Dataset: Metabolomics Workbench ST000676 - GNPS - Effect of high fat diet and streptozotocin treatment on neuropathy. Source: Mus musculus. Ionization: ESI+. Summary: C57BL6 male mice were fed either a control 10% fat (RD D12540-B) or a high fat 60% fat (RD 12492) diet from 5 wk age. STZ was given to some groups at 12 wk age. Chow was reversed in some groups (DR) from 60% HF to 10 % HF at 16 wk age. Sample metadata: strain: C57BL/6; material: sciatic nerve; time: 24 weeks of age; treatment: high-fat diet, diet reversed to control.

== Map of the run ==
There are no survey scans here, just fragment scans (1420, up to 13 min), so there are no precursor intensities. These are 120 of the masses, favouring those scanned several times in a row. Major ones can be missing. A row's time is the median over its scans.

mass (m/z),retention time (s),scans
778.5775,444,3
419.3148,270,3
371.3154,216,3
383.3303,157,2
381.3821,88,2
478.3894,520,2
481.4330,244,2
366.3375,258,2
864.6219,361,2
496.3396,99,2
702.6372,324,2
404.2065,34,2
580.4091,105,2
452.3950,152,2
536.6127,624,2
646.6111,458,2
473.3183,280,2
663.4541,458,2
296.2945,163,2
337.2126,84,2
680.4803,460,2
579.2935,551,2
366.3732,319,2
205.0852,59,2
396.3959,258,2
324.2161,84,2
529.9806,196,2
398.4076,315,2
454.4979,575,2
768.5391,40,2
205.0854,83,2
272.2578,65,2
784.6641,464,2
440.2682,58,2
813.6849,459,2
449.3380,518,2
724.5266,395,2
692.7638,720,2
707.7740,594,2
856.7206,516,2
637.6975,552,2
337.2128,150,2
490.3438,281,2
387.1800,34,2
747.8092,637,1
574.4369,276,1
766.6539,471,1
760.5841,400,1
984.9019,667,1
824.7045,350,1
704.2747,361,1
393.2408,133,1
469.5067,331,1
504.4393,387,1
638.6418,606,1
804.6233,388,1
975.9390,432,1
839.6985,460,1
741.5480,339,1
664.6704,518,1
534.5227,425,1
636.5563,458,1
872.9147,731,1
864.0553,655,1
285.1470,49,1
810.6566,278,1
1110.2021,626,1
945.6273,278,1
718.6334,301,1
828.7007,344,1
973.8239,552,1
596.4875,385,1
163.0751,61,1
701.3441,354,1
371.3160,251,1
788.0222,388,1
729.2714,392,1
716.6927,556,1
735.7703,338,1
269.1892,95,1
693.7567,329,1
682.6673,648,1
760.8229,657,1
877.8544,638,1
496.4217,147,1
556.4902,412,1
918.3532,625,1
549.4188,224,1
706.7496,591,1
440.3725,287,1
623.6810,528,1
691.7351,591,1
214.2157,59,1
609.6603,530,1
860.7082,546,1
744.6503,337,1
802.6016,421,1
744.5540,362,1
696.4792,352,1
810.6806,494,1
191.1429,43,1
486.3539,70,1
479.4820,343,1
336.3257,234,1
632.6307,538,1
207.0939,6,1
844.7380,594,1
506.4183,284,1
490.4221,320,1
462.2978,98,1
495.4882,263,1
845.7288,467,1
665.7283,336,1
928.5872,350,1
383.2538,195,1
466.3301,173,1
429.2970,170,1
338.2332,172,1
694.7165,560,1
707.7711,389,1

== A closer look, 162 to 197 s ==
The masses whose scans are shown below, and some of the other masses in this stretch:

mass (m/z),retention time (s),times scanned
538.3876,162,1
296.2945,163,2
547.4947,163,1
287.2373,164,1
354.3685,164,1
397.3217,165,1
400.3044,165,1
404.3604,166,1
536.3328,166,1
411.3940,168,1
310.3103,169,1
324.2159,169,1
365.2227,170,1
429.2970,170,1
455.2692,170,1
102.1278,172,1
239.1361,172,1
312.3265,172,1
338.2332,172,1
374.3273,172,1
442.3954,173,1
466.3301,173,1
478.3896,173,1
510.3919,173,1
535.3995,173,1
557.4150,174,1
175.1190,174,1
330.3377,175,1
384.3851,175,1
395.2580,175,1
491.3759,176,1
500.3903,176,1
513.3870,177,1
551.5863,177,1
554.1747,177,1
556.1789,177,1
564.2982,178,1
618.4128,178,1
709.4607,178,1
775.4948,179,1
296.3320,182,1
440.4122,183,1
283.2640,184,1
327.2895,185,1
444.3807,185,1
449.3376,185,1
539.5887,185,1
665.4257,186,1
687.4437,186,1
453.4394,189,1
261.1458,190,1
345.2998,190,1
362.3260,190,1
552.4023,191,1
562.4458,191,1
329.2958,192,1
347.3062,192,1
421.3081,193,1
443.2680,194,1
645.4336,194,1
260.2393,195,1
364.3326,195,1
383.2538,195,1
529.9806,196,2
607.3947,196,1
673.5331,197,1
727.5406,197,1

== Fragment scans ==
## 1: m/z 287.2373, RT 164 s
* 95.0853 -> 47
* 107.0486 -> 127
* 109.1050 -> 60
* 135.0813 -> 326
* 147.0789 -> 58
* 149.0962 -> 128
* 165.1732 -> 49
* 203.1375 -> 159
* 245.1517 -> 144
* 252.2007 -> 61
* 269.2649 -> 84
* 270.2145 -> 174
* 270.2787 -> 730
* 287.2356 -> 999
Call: Likely formula C20H30O ([M+H]+, ion C20H31O+).

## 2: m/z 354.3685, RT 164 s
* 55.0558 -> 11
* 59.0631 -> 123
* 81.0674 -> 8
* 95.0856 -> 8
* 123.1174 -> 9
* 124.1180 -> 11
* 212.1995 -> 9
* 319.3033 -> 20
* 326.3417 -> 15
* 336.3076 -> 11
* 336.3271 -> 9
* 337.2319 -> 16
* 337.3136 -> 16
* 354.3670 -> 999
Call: By mass alone: 123.1174 C9H15+, 95.0856 C7H11+. No formula scored well. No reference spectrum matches.

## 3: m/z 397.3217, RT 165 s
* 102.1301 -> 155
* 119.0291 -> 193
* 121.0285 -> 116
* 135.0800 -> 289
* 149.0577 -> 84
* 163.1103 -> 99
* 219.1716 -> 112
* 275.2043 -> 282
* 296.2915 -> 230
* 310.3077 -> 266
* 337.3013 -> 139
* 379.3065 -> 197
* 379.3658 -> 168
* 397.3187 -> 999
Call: Precursor loses C2H4O2 to 337.3013. No formula scored well. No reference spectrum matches.

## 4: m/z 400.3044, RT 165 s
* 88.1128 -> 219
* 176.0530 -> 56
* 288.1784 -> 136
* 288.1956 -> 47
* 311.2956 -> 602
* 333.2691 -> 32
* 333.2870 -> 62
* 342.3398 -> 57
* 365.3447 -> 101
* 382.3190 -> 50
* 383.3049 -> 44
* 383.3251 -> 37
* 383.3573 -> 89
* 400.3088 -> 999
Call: By mass alone: 88.1128 C5H14N+. Ranked ion formulas (unconfirmed): C22H42NO5+, score 0.17. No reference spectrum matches.

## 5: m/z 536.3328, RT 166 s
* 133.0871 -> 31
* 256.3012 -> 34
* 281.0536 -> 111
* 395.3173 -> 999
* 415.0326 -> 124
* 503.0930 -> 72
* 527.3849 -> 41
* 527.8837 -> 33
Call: The ion is C26H51NO8P+. Class: Glycerophospholipids. A better scan would help confirm this.
Peak assignments: 395.3173 = C24H43O4+

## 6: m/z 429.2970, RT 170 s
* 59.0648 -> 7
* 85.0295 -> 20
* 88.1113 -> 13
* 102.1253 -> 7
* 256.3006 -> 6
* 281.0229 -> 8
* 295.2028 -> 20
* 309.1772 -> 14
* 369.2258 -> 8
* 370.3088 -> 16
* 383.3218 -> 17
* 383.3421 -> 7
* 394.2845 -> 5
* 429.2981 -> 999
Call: Tentative composition C25H42NaO4+. This ion alone may not settle the call.

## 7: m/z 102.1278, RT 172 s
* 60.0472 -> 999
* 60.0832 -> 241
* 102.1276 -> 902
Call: Tentative composition C6H16N+.

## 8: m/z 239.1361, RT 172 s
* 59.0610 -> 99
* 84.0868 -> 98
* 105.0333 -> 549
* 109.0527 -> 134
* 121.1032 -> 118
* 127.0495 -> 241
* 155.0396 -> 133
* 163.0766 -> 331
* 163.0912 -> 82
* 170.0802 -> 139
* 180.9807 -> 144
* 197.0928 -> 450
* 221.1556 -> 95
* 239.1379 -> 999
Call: By mass alone: 59.0610 C2H7N2+. No formula scored well. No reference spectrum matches.

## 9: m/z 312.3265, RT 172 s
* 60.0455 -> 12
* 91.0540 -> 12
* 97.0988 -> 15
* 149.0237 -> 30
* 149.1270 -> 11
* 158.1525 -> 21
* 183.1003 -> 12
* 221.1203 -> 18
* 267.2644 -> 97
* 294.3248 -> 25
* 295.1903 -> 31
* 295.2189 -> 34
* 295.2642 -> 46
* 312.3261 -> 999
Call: Tentative composition C20H42NO+. A better scan would help confirm this.

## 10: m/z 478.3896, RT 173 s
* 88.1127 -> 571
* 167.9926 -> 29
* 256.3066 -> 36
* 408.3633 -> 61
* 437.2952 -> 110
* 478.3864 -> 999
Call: Tentative composition C29H52NO4+.
Peak assignments: 88.1127 = C5H14N+; 478.3864 = precursor

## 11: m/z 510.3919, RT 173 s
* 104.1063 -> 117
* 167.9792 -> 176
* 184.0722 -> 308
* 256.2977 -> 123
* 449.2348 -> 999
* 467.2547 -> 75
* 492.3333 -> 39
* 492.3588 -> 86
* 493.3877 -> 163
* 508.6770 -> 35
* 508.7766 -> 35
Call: The ion is C26H57NO6P+.

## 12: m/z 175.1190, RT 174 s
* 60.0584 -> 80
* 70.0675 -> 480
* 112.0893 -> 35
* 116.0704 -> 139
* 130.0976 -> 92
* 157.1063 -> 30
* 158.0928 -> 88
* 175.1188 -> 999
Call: Arginine, C6H14N4O2, [M+H]+, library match (level 2). SMILES C(CCNC(=N)N)C(N)C(=O)O.
Peak assignments: 116.0704 = C5H10NO2+ from *CCCC(N)C(=O)O; 130.0976 = C5H12N3O+ (CH3NO lost); 158.0928 = C6H12N3O2+ (NH3 lost); 175.1188 = precursor

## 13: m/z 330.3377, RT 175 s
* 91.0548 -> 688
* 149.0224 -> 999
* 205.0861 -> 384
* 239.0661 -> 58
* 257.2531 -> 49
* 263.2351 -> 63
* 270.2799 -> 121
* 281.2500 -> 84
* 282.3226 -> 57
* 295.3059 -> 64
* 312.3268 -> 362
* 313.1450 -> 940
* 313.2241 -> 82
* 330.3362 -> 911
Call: Tentative composition C20H44NO2+.

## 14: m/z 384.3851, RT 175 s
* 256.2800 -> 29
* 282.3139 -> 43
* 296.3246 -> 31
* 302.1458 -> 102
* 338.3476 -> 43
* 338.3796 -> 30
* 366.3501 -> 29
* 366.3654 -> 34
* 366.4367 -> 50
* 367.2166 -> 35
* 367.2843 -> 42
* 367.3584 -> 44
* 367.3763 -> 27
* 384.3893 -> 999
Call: Precursor loses NH3 to 367.3584, CH2O2 to 338.3796. No formula scored well. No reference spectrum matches.

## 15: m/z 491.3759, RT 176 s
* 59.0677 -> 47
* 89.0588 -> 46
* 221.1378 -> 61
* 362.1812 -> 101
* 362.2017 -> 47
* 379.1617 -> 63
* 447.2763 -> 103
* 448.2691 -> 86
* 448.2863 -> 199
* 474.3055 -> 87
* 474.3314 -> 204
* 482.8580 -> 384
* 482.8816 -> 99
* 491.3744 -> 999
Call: By mass alone: 89.0588 C4H9O2+. No formula scored well. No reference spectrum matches.

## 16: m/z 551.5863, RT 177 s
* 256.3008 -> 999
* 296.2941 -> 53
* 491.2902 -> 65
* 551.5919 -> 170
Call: Tentative composition C36H75N2O+.
Peak assignments: 256.3008 = C17H38N+; 296.2941 = C19H38NO+; 551.5919 = precursor

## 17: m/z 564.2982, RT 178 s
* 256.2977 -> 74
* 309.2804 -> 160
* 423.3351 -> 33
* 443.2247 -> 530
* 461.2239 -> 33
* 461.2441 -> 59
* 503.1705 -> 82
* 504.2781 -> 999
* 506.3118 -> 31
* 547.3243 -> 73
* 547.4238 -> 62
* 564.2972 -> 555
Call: Precursor loses C2H4O2 to 504.2781. Ranked ion formulas (unconfirmed): C30H46NO7S+, score 0.19. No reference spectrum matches.

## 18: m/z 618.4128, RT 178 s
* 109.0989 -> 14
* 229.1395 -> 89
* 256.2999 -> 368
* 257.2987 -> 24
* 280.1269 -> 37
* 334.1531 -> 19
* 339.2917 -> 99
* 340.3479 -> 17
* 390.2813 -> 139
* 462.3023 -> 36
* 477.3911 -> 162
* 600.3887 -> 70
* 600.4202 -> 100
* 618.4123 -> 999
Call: Lipid: PE 27:2 (C32H60NO8P, [M+H]+).
Peak assignments: 256.2999 = C17H38N+; 339.2917 = C24H37N+•; 477.3911 = C30H53O4+; 618.4123 = precursor

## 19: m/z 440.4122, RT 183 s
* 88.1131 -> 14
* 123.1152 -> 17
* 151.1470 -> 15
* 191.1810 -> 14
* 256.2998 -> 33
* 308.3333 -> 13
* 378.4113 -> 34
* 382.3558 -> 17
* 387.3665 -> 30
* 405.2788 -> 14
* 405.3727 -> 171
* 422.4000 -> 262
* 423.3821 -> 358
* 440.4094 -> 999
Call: The ion is C27H54NO3+.
Peak assignments: 256.2998 = C17H38N+; 378.4113 = C26H52N+ (CH2O3 lost); 405.3727 = C27H49O2+ (H2O + NH3 lost); 422.4000 = C27H52NO2+ (H2O lost); 423.3821 = C27H51O3+ (NH3 lost); 440.4094 = precursor

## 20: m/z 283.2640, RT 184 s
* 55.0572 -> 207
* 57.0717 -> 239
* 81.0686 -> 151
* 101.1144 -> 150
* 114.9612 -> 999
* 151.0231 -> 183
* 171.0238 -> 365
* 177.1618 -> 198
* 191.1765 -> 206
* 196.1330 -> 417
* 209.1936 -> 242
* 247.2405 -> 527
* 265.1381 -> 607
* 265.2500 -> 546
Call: The ion is C18H35O2+. A better scan would help confirm this.

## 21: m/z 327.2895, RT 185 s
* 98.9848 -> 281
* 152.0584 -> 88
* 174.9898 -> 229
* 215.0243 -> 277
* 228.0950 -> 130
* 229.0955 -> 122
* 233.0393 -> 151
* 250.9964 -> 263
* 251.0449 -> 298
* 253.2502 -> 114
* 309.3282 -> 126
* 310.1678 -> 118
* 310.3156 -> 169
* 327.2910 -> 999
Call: The ion is C20H39O3+. A better scan would help confirm this.

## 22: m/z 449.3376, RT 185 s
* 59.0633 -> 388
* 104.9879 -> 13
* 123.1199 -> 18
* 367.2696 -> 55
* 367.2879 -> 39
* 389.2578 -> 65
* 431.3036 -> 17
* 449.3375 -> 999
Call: Tentative composition C26H45N2O4+. This ion alone may not settle the call.

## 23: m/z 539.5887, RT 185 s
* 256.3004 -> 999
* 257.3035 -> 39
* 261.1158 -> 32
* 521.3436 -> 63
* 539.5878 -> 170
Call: Ranked ion formulas (unconfirmed): C35H75N2O+, score 0.09. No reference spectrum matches.

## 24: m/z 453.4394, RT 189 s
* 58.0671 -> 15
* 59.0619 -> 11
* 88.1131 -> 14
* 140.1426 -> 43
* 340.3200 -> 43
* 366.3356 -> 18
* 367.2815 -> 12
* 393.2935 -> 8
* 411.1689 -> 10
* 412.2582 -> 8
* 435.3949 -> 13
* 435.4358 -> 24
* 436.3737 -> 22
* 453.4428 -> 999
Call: Tentative composition C28H57N2O2+. A better scan would help confirm this.

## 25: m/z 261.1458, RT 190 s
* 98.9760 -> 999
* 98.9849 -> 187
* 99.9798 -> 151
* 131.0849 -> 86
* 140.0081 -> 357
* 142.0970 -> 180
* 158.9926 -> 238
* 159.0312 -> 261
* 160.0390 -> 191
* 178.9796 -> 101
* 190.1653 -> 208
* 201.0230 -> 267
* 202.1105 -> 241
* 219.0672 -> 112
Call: By mass alone: 142.0970 C6H12N3O+. No formula scored well. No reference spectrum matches.

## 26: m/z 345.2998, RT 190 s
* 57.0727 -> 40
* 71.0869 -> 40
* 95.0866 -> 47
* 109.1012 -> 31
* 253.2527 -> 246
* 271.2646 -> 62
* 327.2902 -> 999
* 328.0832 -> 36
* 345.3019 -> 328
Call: The ion is C20H41O4+.
Peak assignments: 253.2527 = C17H33O+ (C3H8O3 lost); 271.2646 = C17H35O2+ (C3H6O2 lost); 327.2902 = C20H39O3+ (H2O lost); 345.3019 = precursor

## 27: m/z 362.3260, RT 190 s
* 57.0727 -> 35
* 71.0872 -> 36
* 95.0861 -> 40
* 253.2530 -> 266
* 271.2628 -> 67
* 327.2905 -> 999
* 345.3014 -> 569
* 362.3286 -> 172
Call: Likely the lipid MG 17:0 (C20H40O4, [M+NH4]+).
Peak assignments: 95.0861 = C7H11+; 253.2530 = C17H33O+; 271.2628 = C17H35O2+ (C3H9NO2 lost); 327.2905 = C20H39O3+ (H2O + NH3 lost); 345.3014 = C20H41O4+ (NH3 lost); 362.3286 = precursor

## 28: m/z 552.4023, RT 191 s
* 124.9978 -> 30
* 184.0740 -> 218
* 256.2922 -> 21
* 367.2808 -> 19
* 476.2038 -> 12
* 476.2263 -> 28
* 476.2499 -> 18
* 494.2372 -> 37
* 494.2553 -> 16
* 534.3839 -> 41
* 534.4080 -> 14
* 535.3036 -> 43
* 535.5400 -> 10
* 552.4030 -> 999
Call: Tentatively the lipid PC O-20:0 (C28H58NO7P, [M+H]+).
Peak assignments: 184.0740 = C5H15NO4P+; 552.4030 = precursor

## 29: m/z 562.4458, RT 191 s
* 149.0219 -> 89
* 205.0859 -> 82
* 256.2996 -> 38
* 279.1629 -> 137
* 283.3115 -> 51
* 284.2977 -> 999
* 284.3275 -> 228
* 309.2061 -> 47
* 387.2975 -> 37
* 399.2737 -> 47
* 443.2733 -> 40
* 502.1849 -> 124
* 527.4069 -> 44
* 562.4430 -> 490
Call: Tentative composition C32H61NNaO5+. This ion alone may not settle the call.

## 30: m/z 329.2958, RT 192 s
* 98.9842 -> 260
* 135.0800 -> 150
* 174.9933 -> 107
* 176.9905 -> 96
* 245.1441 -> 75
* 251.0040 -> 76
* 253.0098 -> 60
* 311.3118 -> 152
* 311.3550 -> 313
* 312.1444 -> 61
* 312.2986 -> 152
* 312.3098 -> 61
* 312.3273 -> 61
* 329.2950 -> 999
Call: No formula scored well. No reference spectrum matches.

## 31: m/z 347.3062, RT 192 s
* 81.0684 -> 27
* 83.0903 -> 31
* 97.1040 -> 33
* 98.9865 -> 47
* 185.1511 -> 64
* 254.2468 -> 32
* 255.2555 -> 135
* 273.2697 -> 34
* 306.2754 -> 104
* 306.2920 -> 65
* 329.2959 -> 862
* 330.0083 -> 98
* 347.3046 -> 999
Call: Tentative composition C22H39N2O+. A better scan would help confirm this.
Peak assignments: 329.2959 = C22H37N2+ (H2O lost); 347.3046 = precursor

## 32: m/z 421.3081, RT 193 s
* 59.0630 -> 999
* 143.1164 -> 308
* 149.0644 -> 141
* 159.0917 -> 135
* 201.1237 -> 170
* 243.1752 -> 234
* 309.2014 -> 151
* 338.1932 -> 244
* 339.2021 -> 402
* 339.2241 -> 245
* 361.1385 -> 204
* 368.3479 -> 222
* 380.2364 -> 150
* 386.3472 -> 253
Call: Tentative composition C27H42NaO2+. This ion alone may not settle the call.

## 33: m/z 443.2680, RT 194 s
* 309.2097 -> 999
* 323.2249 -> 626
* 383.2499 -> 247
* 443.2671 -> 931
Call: Ranked ion formulas (unconfirmed): C21H39N4O4S+, score 0.25. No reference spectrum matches.

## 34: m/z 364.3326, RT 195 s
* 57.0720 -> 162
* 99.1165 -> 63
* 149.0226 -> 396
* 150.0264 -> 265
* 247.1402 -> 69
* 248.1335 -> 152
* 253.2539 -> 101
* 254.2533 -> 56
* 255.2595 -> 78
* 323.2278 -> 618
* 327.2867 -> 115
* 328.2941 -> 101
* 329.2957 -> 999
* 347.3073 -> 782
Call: Precursor loses NH3 to 347.3073, H2O + NH3 to 329.2957. By mass alone: 99.1165 C7H15+. No formula scored well. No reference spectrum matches.

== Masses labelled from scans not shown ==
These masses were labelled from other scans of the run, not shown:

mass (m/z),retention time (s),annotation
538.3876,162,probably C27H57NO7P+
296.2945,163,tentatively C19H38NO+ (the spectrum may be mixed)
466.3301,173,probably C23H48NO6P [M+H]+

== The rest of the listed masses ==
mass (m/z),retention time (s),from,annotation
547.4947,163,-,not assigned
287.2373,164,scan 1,probably C20H30O [M+H]+
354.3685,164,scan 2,not assigned
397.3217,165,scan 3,not assigned
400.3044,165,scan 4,not assigned
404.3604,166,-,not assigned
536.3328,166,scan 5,probably C26H51NO8P+
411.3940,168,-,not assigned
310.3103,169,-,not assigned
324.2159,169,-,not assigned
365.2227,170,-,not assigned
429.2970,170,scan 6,tentatively C25H42NaO4+
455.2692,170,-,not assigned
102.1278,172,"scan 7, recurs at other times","tentatively C6H16N+ (perhaps background, or a peak's tail)"
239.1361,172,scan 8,not assigned
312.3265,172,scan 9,tentatively C20H42NO+
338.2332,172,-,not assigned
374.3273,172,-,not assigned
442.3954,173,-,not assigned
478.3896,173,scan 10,tentatively C29H52NO4+
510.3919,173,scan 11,probably C26H57NO6P+
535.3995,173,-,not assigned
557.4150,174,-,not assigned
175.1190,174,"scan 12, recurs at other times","putatively Arginine, C6H14N4O2 [M+H]+ (perhaps background, or a peak's tail)"
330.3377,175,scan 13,tentatively C20H44NO2+
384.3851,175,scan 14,not assigned
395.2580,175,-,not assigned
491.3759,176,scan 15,not assigned
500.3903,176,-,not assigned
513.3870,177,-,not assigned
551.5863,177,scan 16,tentatively C36H75N2O+
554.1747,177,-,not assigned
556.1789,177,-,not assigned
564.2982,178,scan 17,not assigned
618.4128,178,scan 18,"PE 27:2, C32H60NO8P [M+H]+"
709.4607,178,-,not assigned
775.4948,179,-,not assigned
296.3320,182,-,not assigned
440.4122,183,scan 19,C27H54NO3+
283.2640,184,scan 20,probably C18H35O2+
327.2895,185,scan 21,probably C20H39O3+
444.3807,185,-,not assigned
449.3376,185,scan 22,tentatively C26H45N2O4+
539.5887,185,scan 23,not assigned
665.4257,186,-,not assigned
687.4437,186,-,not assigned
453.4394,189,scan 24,tentatively C28H57N2O2+
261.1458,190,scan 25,not assigned
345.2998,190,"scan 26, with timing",probably [M+H]+ of the molecule that gives 362.3260 (likely MG 17:0)
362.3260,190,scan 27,"likely MG 17:0, C20H40O4 [M+NH4]+"
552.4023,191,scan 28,"tentatively PC O-20:0, C28H58NO7P [M+H]+"
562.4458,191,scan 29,tentatively C32H61NNaO5+
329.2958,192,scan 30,not assigned
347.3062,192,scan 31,tentatively C22H39N2O+
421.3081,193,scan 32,tentatively C27H42NaO2+
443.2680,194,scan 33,not assigned
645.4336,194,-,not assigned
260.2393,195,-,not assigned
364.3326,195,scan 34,not assigned
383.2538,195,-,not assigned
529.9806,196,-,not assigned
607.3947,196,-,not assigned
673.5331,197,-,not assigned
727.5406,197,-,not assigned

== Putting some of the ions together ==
- At 190 s, 2 masses probably come from one molecule, likely MG 17:0 (C20H40O4): 362.3260 [M+NH4]+ and 345.2998 [M+H]+.